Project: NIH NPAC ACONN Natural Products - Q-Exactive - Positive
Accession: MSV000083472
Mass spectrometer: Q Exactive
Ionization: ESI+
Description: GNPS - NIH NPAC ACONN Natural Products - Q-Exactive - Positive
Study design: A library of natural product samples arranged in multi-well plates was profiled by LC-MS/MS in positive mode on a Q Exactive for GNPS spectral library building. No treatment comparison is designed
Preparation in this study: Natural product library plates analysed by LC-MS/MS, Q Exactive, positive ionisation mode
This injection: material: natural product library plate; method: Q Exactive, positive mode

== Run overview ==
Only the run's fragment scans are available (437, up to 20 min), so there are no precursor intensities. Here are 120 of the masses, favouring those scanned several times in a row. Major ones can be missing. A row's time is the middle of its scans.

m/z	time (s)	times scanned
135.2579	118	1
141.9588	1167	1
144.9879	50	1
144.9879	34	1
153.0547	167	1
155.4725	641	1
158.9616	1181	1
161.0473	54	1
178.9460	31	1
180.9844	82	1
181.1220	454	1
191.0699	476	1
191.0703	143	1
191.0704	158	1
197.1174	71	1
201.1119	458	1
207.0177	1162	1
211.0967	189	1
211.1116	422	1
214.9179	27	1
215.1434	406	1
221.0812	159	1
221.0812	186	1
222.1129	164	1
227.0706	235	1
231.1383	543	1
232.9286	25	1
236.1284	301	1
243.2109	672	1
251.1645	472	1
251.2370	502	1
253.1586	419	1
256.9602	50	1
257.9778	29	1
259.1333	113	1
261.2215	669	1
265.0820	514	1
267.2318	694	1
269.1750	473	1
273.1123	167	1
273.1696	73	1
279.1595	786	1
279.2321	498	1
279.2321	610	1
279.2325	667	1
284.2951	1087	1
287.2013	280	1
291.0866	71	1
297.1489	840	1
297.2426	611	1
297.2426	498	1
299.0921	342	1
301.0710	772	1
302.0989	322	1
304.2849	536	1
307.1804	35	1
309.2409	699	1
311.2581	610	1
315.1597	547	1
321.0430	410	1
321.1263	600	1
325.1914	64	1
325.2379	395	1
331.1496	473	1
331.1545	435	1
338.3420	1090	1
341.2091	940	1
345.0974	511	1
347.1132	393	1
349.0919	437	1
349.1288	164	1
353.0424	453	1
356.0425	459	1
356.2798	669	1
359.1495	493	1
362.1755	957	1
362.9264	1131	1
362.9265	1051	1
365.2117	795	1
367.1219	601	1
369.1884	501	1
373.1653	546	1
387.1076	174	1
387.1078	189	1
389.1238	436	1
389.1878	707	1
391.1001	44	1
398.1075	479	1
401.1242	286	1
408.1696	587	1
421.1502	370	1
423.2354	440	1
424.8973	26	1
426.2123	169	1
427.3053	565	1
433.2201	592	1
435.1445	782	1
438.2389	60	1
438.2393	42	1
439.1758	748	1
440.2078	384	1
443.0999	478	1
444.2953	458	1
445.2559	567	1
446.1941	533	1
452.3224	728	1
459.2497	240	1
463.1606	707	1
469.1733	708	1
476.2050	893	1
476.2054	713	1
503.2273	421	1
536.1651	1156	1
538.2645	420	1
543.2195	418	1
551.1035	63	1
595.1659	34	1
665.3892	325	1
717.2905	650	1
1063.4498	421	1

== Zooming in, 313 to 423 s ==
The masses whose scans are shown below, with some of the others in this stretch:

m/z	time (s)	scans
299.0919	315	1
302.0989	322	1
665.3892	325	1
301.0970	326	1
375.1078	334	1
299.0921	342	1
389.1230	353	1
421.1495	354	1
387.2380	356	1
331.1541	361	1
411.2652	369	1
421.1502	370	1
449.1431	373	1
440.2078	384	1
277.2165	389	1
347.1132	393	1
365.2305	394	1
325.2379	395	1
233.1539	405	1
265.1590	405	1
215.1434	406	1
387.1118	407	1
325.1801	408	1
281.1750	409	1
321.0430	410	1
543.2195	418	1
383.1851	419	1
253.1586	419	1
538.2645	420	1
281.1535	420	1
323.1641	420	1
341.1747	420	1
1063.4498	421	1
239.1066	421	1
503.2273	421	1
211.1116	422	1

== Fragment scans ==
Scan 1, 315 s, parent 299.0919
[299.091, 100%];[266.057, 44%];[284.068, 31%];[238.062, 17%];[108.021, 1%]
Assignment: Neutral formula C17H14O5 ([M+H]+); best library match 5-hydroxy-6,7-dimethoxyflavone, SMILES COc1cc2oc(-c3ccccc3)cc(=O)c2c(O)c1OC.
Assigned peaks:
299.091 = C17H15O5+ precursor
284.068 = C16H12O5+•
266.057 = C16H10O4+•
238.062 = C15H10O3+•

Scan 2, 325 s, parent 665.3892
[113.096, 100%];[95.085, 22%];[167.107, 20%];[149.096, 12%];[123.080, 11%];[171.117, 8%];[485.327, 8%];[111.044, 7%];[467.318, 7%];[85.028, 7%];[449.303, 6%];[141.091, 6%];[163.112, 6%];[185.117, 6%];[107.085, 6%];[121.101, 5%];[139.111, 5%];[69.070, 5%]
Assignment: Composition C36H57O11+; not identified further. Estimated probability 1.00.
Assigned peaks:
485.327 = C30H45O5+
185.117 = C10H17O3+
171.117 = C13H15+
167.107 = C10H15O2+
163.112 = C11H15O+
149.096 = C10H13O+
141.091 = C8H13O2+
139.111 = C9H15O+
123.080 = C8H11O+
121.101 = C9H13+
113.096 = C7H13O+
111.044 = C6H7O2+
107.085 = C8H11+
95.085 = C7H11+
85.028 = C4H5O2+
69.070 = C5H9+

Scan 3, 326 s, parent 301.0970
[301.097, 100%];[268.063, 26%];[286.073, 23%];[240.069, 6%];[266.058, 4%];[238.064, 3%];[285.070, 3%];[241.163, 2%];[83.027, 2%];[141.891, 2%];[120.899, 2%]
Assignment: Ranked ion formulas (unconfirmed): C19H13N2O2+ 0.65. If right, neutral C19H12N2O2, [M+H]+.

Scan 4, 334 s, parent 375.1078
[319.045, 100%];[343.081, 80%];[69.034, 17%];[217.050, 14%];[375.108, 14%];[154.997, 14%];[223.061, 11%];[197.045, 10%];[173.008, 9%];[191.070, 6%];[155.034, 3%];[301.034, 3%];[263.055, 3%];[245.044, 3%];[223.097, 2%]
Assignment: Composition C19H19O8+; not identified further. Estimated probability 0.99.
Assigned peaks:
375.108 = C19H19O8+ precursor
343.081 = C18H15O7+ (loss of CH4O)
319.045 = C15H11O8+ (loss of C4H8)
223.061 = C11H11O5+
217.050 = C12H9O4+
197.045 = C9H9O5+
191.070 = C11H11O3+
173.008 = C6H5O6+
69.034 = C4H5O+

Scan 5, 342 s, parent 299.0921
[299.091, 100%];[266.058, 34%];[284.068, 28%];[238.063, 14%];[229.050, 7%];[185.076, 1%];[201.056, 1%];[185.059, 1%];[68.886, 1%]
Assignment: [M+H]+ of C17H14O5; best candidate, uncertain: 5-hydroxy-6,7-dimethoxyflavone, COc1cc2oc(-c3ccccc3)cc(=O)c2c(O)c1OC. Estimated probability 0.55.
Assigned peaks:
299.091 = C17H15O5+ precursor
284.068 = C16H12O5+•
266.058 = C16H10O4+•
238.063 = C15H10O3+•
229.050 = C13H9O4+ (loss of C4H6O)
Structure candidates for C17H14O5 [M+H]+, most likely first:
5-hydroxy-6,7-dimethoxyflavone, COc1cc2oc(-c3ccccc3)cc(=O)c2c(O)c1OC (0.55)
COc1cc2oc(-c3ccccc3)cc(=O)c2c(OC)c1O (0.03)
something else (0.42)

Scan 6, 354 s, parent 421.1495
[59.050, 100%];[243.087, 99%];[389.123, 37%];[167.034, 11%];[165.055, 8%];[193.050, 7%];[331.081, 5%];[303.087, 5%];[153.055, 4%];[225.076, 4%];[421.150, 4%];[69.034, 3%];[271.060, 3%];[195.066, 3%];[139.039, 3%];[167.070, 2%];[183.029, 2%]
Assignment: C21H24O9, seen as [M+H]+. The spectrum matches methyl 3,5-dimethoxy-2-[5-methoxy-6-(2-methoxypropyl)-4-oxopyran-3-carbonyl]benzoate, c1c(OC)cc(OC)c(C(=O)c2coc(CC(C)OC)c(OC)c2=O)c1C(=O)OC (MSI level 2).
Assigned peaks:
421.150 = C21H25O9+ precursor
389.123 = C20H21O8+ (loss of CH4O)
331.081 = C17H15O7+ (loss of C4H10O2)
303.087 = C16H15O6+
271.060 = C15H11O5+
243.087 = C11H15O6+
225.076 = C11H13O5+
195.066 = C10H11O4+
193.050 = C10H9O4+
183.029 = C8H7O5+
167.070 = C9H11O3+
167.034 = C8H7O4+
165.055 = C9H9O3+
153.055 = C8H9O3+
139.039 = C7H7O3+
69.034 = C4H5O+
59.050 = C3H7O+

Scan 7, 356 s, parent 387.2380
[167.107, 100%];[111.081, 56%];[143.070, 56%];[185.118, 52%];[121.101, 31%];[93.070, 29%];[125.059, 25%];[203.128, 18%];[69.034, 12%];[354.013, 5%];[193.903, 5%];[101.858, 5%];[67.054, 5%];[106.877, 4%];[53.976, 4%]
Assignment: C20H34O7, seen as [M+H]+. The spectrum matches 2-[5-[2-[2-[5-(2-hydroxypropyl)oxolan-2-yl]propanoyloxy]propyl]oxolan-2-yl]propanoic acid, CC(O)CC1CCC(C(C)C(=O)OC(C)CC2CCC(C(C)C(=O)O)O2)O1 (MSI level 2).
Assigned peaks:
203.128 = C10H19O4+
185.118 = C10H17O3+
167.107 = C10H15O2+
143.070 = C7H11O3+ (*C1CCC(C(C)C(=O)O)O1)
125.059 = C7H9O2+
121.101 = C9H13+
111.081 = C7H11O+
93.070 = C7H9+
69.034 = C4H5O+
67.054 = C5H7+

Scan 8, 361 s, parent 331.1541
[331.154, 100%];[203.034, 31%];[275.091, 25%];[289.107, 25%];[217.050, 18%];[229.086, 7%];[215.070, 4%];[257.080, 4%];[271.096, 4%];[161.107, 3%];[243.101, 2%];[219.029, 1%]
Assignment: Likely formula C19H22O5 ([M+H]+, ion C19H23O5+). Estimated probability 1.00.
Assigned peaks:
331.154 = C19H23O5+ precursor
289.107 = C16H17O5+ (loss of C3H6)
275.091 = C15H15O5+ (loss of C4H8)
271.096 = C16H15O4+ (loss of C3H8O)
257.080 = C15H13O4+ (loss of C4H10O)
243.101 = C15H15O3+ (loss of C4H8O2)
229.086 = C14H13O3+
219.029 = C11H7O5+
217.050 = C12H9O4+
215.070 = C13H11O3+
203.034 = C11H7O4+

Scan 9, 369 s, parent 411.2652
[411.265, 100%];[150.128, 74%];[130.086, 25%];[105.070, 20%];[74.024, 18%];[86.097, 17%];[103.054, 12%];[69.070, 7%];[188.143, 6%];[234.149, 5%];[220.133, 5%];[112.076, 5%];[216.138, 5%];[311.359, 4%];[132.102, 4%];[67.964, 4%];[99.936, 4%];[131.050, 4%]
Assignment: Ranked ion formulas (unconfirmed): C25H35N2O3+ 0.53. If right, neutral C25H34N2O3, [M+H]+. Under C25H35N2O3+: assigned ions: 234.149 C14H20NO2+, 220.133 C13H18NO2+, 216.138 C14H18NO+, 188.143 C13H18N+, 150.128 C10H16N+, 132.102 C6H14NO2+, 131.050 C9H7O+, 130.086 C6H12NO2+, 112.076 C6H10NO+, 105.070 C8H9+, 103.054 C8H7+, 86.097 C5H12N+, 74.024 C2H4NO2+, 69.070 C5H9+.

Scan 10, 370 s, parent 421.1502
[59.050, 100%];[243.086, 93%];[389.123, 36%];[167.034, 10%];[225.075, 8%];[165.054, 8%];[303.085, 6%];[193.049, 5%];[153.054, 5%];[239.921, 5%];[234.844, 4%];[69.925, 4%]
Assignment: Level 2: methyl 3,5-dimethoxy-2-[5-methoxy-6-(2-methoxypropyl)-4-oxopyran-3-carbonyl]benzoate | C21H24O9 | [M+H]+ | COC(=O)c1cc(OC)cc(OC)c1C(=O)c1coc(CC(C)OC)c(OC)c1=O.
Assigned peaks:
389.123 = C20H21O8+ (loss of CH4O)
243.086 = C11H15O6+
225.075 = C11H13O5+
193.049 = C10H9O4+
167.034 = C8H7O4+
165.054 = C9H9O3+
153.054 = C8H9O3+
59.050 = C3H7O+

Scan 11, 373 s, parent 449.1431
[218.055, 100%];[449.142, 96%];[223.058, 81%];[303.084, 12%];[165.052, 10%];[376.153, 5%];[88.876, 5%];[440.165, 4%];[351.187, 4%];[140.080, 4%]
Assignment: Neutral losses: C6H10O4 to 303.084. Ranked ion formulas (unconfirmed): C20H26NaO10+ 0.22.

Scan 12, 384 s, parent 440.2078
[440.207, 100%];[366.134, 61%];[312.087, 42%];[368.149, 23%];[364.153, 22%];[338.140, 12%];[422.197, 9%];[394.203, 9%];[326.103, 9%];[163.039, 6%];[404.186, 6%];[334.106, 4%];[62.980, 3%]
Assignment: Tentative composition C25H30NO6+. Estimated probability 0.63.
Assigned peaks:
440.207 = C25H30NO6+ precursor
422.197 = C25H28NO5+ (loss of H2O)
404.186 = C25H26NO4+ (loss of 2 H2O)
368.149 = C21H22NO5+ (loss of C4H8O)
366.134 = C21H20NO5+ (loss of C4H10O)
338.140 = C20H20NO4+
326.103 = C18H16NO5+
312.087 = C17H14NO5+
163.039 = C9H7O3+

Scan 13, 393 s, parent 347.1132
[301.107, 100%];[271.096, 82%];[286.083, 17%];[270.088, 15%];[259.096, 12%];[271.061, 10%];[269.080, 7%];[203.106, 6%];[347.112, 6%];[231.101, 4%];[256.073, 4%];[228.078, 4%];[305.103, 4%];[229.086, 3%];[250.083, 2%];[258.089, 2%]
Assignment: Tentative composition C18H19O7+. Estimated probability 0.85.
Assigned peaks:
347.112 = C18H19O7+ precursor
301.107 = C17H17O5+ (loss of CH2O2)
286.083 = C16H14O5+•
271.096 = C16H15O4+ (loss of C2H4O3)
270.088 = C16H14O4+•
269.080 = C16H13O4+ (loss of C2H6O3)
259.096 = C15H15O4+ (loss of C3H4O3)
231.101 = C14H15O3+
203.106 = C13H15O2+

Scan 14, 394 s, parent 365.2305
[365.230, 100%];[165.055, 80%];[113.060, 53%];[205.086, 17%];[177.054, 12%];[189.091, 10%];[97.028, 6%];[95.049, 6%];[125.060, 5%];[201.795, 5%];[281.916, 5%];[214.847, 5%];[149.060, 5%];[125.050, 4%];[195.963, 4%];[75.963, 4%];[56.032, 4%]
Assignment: By mass alone: 125.060 C7H9O2+, 113.060 C6H9O2+, 97.028 C5H5O2+, 95.049 C6H7O+. Ranked ion formulas (unconfirmed): C19H34NaO5+ 0.09.

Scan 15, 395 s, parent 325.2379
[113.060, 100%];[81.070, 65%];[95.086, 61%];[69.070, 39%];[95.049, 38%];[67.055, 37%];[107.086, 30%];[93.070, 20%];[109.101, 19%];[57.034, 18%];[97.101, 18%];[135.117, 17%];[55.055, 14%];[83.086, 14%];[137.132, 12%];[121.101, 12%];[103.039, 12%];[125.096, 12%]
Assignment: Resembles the [M+H-H2O]+ spectrum of MG 16:1 (m/z 311.2581); the precursor differs by +O -H2. Ion formula C19H33O4+. The link is tentative.
Assigned peaks:
137.132 = C10H17+
135.117 = C10H15+
125.096 = C8H13O+
121.101 = C9H13+
113.060 = C6H9O2+
109.101 = C8H13+
107.086 = C8H11+
97.101 = C7H13+
95.086 = C7H11+
95.049 = C6H7O+
93.070 = C7H9+
83.086 = C6H11+
81.070 = C6H9+
69.070 = C5H9+
67.055 = C5H7+
57.034 = C3H5O+
55.055 = C4H7+

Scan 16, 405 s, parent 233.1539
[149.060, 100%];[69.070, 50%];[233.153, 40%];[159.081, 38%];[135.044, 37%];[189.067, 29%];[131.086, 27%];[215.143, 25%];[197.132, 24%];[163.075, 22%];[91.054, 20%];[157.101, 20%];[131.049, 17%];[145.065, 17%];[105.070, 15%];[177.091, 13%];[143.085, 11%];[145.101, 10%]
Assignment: Composition C15H21O2+; not identified further. Estimated probability 1.00.
Assigned peaks:
233.153 = C15H21O2+ precursor
215.143 = C15H19O+ (loss of H2O)
197.132 = C15H17+ (loss of 2 H2O)
177.091 = C11H13O2+ (loss of C4H8)
163.075 = C10H11O2+ (loss of C5H10)
159.081 = C11H11O+ (loss of C4H10O)
157.101 = C12H13+ (loss of C3H8O2)
149.060 = C9H9O2+ (loss of C6H12)
145.101 = C11H13+ (loss of C4H8O2)
145.065 = C10H9O+ (loss of C5H12O)
143.085 = C11H11+ (loss of C4H10O2)
135.044 = C8H7O2+ (loss of C7H14)
131.086 = C10H11+
131.049 = C9H7O+
105.070 = C8H9+
91.054 = C7H7+
69.070 = C5H9+

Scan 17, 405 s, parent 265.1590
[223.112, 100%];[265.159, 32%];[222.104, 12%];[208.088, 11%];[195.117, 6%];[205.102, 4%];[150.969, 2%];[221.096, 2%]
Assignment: Composition C19H21O+; not identified further. Estimated probability 1.00.
Assigned peaks:
265.159 = C19H21O+ precursor
223.112 = C16H15O+ (loss of C3H6)
222.104 = C16H14O+•
208.088 = C15H12O+•
205.102 = C16H13+ (loss of C3H8O)
195.117 = C15H15+ (loss of C4H6O)

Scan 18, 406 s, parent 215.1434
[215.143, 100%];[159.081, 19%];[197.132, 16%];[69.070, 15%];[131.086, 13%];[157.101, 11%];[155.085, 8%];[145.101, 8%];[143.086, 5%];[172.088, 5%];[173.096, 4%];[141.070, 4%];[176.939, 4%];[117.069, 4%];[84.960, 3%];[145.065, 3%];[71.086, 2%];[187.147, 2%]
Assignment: Composition C15H19O+; not identified further. Estimated probability 1.00.
Assigned peaks:
215.143 = C15H19O+ precursor
197.132 = C15H17+ (loss of H2O)
187.147 = C14H19+ (loss of CO)
173.096 = C12H13O+ (loss of C3H6)
172.088 = C12H12O+•
159.081 = C11H11O+ (loss of C4H8)
157.101 = C12H13+ (loss of C3H6O)
155.085 = C12H11+ (loss of C3H8O)
145.101 = C11H13+ (loss of C4H6O)
145.065 = C10H9O+ (loss of C5H10)
143.086 = C11H11+ (loss of C4H8O)
141.070 = C11H9+ (loss of C4H10O)
131.086 = C10H11+ (loss of C5H8O)
117.069 = C9H9+ (loss of C6H10O)
71.086 = C5H11+
69.070 = C5H9+

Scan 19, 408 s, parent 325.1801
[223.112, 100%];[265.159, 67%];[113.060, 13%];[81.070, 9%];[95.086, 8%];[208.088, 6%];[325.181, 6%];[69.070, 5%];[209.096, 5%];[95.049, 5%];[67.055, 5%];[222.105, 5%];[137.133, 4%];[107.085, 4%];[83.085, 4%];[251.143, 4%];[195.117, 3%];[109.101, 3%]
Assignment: Composition C21H25O3+; not identified further. Estimated probability 1.00.
Assigned peaks:
325.181 = C21H25O3+ precursor
265.159 = C19H21O+ (loss of C2H4O2)
223.112 = C16H15O+
209.096 = C15H13O+
113.060 = C6H9O2+
95.086 = C7H11+
95.049 = C6H7O+
81.070 = C6H9+
69.070 = C5H9+
67.055 = C5H7+

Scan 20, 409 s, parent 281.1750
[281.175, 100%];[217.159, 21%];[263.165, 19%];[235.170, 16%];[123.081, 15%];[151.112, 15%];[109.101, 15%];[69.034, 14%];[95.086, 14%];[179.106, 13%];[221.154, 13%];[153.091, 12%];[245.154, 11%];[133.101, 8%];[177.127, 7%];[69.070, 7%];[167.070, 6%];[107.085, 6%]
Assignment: Composition C16H25O4+; not identified further. Estimated probability 1.00.
Assigned peaks:
281.175 = C16H25O4+ precursor
263.165 = C16H23O3+ (loss of H2O)
245.154 = C16H21O2+ (loss of 2 H2O)
235.170 = C15H23O2+ (loss of CH2O2)
221.154 = C14H21O2+ (loss of C2H4O2)
217.159 = C15H21O+ (loss of CH2O2 + H2O)
179.106 = C11H15O2+
177.127 = C12H17O+
167.070 = C9H11O3+
153.091 = C9H13O2+
151.112 = C10H15O+
133.101 = C10H13+
123.081 = C8H11O+
109.101 = C8H13+
107.085 = C8H11+
95.086 = C7H11+
69.070 = C5H9+
69.034 = C4H5O+

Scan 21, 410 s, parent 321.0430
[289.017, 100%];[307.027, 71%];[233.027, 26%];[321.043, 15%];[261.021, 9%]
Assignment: Neutral losses: CH4O to 289.017. Ranked ion formulas (unconfirmed): C15H13O6S+ 0.86. If right, neutral C15H12O6S, [M+H]+. Under C15H13O6S+: fragments: 307.027 C14H11O6S+, 289.017 C14H9O5S+, 261.021 C13H9O4S+, 233.027 C12H9O3S+.

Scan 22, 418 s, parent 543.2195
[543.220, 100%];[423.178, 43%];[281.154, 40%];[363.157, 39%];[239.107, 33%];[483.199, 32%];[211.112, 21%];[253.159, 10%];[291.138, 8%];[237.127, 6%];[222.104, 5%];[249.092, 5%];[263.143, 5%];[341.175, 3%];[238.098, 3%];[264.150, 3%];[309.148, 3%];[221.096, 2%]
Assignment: C27H36O10, [M+Na]+, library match (level 2). SMILES c1c(C(C)C)cc2c(c1O)C1(C)C(OC(C)=O)CC(OC(C)=O)C(C)(C(=O)OC)C1C(OC(C)=O)C2O.
Assigned peaks:
543.220 = C27H36NaO10+ precursor
483.199 = C25H32NaO8+ (loss of C2H4O2)
423.178 = C23H28NaO6+
363.157 = C21H24NaO4+
341.175 = C21H25O4+
309.148 = C20H21O3+
291.138 = C20H19O2+
281.154 = C19H21O2+
263.143 = C19H19O+
253.159 = C18H21O+
249.092 = C17H13O2+
239.107 = C16H15O2+
237.127 = C17H17O+
222.104 = C16H14O+•
221.096 = C16H13O+
211.112 = C15H15O+

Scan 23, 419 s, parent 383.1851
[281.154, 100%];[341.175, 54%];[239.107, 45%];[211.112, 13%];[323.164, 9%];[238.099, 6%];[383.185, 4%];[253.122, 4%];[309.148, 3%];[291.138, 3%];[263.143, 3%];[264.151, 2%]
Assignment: Composition C23H27O5+; not identified further. Estimated probability 0.99.
Assigned peaks:
383.185 = C23H27O5+ precursor
341.175 = C21H25O4+ (loss of C2H2O)
323.164 = C21H23O3+ (loss of C2H4O2)
281.154 = C19H21O2+
253.122 = C17H17O2+
239.107 = C16H15O2+
211.112 = C15H15O+

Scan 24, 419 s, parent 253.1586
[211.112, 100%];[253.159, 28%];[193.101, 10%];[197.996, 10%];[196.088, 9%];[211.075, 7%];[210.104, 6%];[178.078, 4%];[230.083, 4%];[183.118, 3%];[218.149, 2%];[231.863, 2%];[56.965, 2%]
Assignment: Tentative composition C18H21O+. Estimated probability 0.76.
Assigned peaks:
253.159 = C18H21O+ precursor
211.112 = C15H15O+ (loss of C3H6)
193.101 = C15H13+ (loss of C3H8O)

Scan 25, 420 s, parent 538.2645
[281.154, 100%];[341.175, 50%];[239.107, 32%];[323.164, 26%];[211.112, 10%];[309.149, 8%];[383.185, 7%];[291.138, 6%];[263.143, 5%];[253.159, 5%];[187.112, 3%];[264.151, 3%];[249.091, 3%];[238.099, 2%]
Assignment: Comes out with scan 22, and the two masses fit one molecule, C27H36O10, as [M+Na]+ there and [M+NH4]+ here. C27H36O10, [M+NH4]+, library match (level 2). SMILES COC(=O)C1(C)C(OC(C)=O)CC(OC(C)=O)C2(C)c3c(O)cc(C(C)C)cc3C(O)C(OC(C)=O)C12.
Assigned peaks:
341.175 = C21H25O4+
291.138 = C20H19O2+
281.154 = C19H21O2+
263.143 = C19H19O+
253.159 = C18H21O+
249.091 = C17H13O2+
239.107 = C16H15O2+
211.112 = C15H15O+
187.112 = C13H15O+

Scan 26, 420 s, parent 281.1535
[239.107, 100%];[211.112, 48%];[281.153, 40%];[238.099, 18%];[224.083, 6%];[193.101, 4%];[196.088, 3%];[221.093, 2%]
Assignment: Composition C19H21O2+; not identified further. May be an in-source fragment. Estimated probability 0.99.
Assigned peaks:
281.153 = C19H21O2+ precursor
239.107 = C16H15O2+ (loss of C3H6)
238.099 = C16H14O2+•
211.112 = C15H15O+ (loss of C4H6O)
193.101 = C15H13+ (loss of C4H8O2)

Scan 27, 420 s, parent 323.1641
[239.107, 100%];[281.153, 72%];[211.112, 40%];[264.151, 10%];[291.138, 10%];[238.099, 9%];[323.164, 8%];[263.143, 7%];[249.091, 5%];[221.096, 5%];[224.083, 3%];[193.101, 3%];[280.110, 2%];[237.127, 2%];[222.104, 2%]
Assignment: Tentative composition C21H23O3+. Estimated probability 0.87.
Assigned peaks:
323.164 = C21H23O3+ precursor
291.138 = C20H19O2+ (loss of CH4O)
281.153 = C19H21O2+ (loss of C2H2O)
264.151 = C19H20O+•
263.143 = C19H19O+ (loss of C2H4O2)
249.091 = C17H13O2+ (loss of C4H10O)
239.107 = C16H15O2+ (loss of C5H8O)
221.096 = C16H13O+
211.112 = C15H15O+

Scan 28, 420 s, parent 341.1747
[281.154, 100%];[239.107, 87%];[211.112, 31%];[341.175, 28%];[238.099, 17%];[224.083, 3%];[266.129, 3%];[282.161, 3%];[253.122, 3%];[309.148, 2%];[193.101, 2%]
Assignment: Composition C21H25O4+; not identified further. May be an in-source fragment. Estimated probability 0.99.
Assigned peaks:
341.175 = C21H25O4+ precursor
281.154 = C19H21O2+ (loss of C2H4O2)
239.107 = C16H15O2+
238.099 = C16H14O2+•
211.112 = C15H15O+

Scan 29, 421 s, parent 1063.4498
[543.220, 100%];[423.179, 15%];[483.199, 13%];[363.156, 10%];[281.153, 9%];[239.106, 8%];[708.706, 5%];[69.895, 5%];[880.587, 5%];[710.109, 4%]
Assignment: Comes out with scan 22, and the two masses fit one molecule, C27H36O10, as [M+Na]+ there and [2M+Na]+ here. [2M+Na]+ of C27H36O10; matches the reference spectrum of COC(=O)C1(C)C(OC(C)=O)CC(OC(C)=O)C2(C)c3c(O)cc(C(C)C)cc3C(O)C(OC(C)=O)C12.
Assigned peaks:
483.199 = C25H32NaO8+
423.179 = C23H28NaO6+
363.156 = C21H24NaO4+
281.153 = C19H21O2+
239.106 = C16H15O2+

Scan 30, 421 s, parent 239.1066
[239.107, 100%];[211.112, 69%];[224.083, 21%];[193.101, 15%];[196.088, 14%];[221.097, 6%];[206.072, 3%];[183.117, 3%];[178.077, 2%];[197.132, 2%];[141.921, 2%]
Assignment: Composition C16H15O2+; not identified further. Estimated probability 1.00.
Assigned peaks:
239.107 = C16H15O2+ precursor
224.083 = C15H12O2+•
221.097 = C16H13O+ (loss of H2O)
211.112 = C15H15O+ (loss of CO)
196.088 = C14H12O+•
193.101 = C15H13+ (loss of CH2O2)

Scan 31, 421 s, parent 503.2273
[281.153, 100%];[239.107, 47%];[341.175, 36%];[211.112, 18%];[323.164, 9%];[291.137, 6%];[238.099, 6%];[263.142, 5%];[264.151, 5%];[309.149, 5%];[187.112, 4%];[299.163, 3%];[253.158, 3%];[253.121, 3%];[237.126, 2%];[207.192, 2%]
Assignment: Elutes with scan 22, and together they fit one molecule, C27H36O10, as [M+Na]+ there and [M+H-H2O]+ here. [M+H-H2O]+ of C27H36O10; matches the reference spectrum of COC(=O)C1(C)C(OC(C)=O)CC(OC(C)=O)C2(C)c3c(O)cc(C(C)C)cc3C(O)C(OC(C)=O)C12.
Assigned peaks:
341.175 = C21H25O4+
323.164 = C21H23O3+
309.149 = C20H21O3+
291.137 = C20H19O2+
281.153 = C19H21O2+
263.142 = C19H19O+
253.158 = C18H21O+
239.107 = C16H15O2+
211.112 = C15H15O+
187.112 = C13H15O+

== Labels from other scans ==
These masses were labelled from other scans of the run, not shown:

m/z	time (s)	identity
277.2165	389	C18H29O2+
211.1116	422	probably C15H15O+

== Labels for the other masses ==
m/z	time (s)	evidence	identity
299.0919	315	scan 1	putatively 5-hydroxy-6,7-dimethoxyflavone, C17H14O5 [M+H]+
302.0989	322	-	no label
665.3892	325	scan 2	C36H57O11+
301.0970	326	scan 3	no label
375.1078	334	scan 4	C19H19O8+
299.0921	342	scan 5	tentatively 5-hydroxy-6,7-dimethoxyflavone, C17H14O5 [M+H]+
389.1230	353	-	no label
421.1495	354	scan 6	putatively methyl 3,5-dimethoxy-2-[5-methoxy-6-(2-methoxypropyl)-4-oxopyran-3-carbonyl]benzoate, C21H24O9 [M+H]+
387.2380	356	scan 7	putatively 2-[5-[2-[2-[5-(2-hydroxypropyl)oxolan-2-yl]propanoyloxy]propyl]oxolan-2-yl]propanoic acid, C20H34O7 [M+H]+
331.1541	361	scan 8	probably C19H22O5 [M+H]+
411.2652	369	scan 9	no label
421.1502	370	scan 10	putatively methyl 3,5-dimethoxy-2-[5-methoxy-6-(2-methoxypropyl)-4-oxopyran-3-carbonyl]benzoate, C21H24O9 [M+H]+
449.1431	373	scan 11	no label
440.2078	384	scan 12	tentatively C25H30NO6+
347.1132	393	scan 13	tentatively C18H19O7+
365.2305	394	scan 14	no label
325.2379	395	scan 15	C19H33O4+
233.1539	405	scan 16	C15H21O2+
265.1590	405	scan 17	C19H21O+
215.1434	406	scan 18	C15H19O+
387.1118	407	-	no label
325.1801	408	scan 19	C21H25O3+
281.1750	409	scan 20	C16H25O4+
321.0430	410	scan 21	no label
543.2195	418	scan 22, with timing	probably [M+Na]+ of the molecule that gives 538.2645 (C27H36O10)
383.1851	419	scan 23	C23H27O5+
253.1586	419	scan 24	tentatively C18H21O+
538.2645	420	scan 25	putatively COC(=O)C1(C)C(OC(C)=O)CC(OC(C)=O)C2(C)c3c(O)cc(C(C)C)cc3C(O)C(OC(C)=O)C12, C27H36O10 [M+NH4]+
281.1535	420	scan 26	C19H21O2+
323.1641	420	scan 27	tentatively C21H23O3+
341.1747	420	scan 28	C21H25O4+
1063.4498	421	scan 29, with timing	probably [2M+Na]+ of the molecule that gives 538.2645 (C27H36O10)
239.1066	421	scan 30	C16H15O2+
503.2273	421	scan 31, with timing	probably [M+H-H2O]+ of the molecule that gives 538.2645 (C27H36O10)

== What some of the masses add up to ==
- At 420 s, 4 masses probably come from one molecule, putatively COC(=O)C1(C)C(OC(C)=O)CC(OC(C)=O)C2(C)c3c(O)cc(C(C)C)cc3C(O)C(OC(C)=O)C12 (C27H36O10): 538.2645 [M+NH4]+, 543.2195 [M+Na]+, 503.2273 [M+H-H2O]+ and 1063.4498 [2M+Na]+.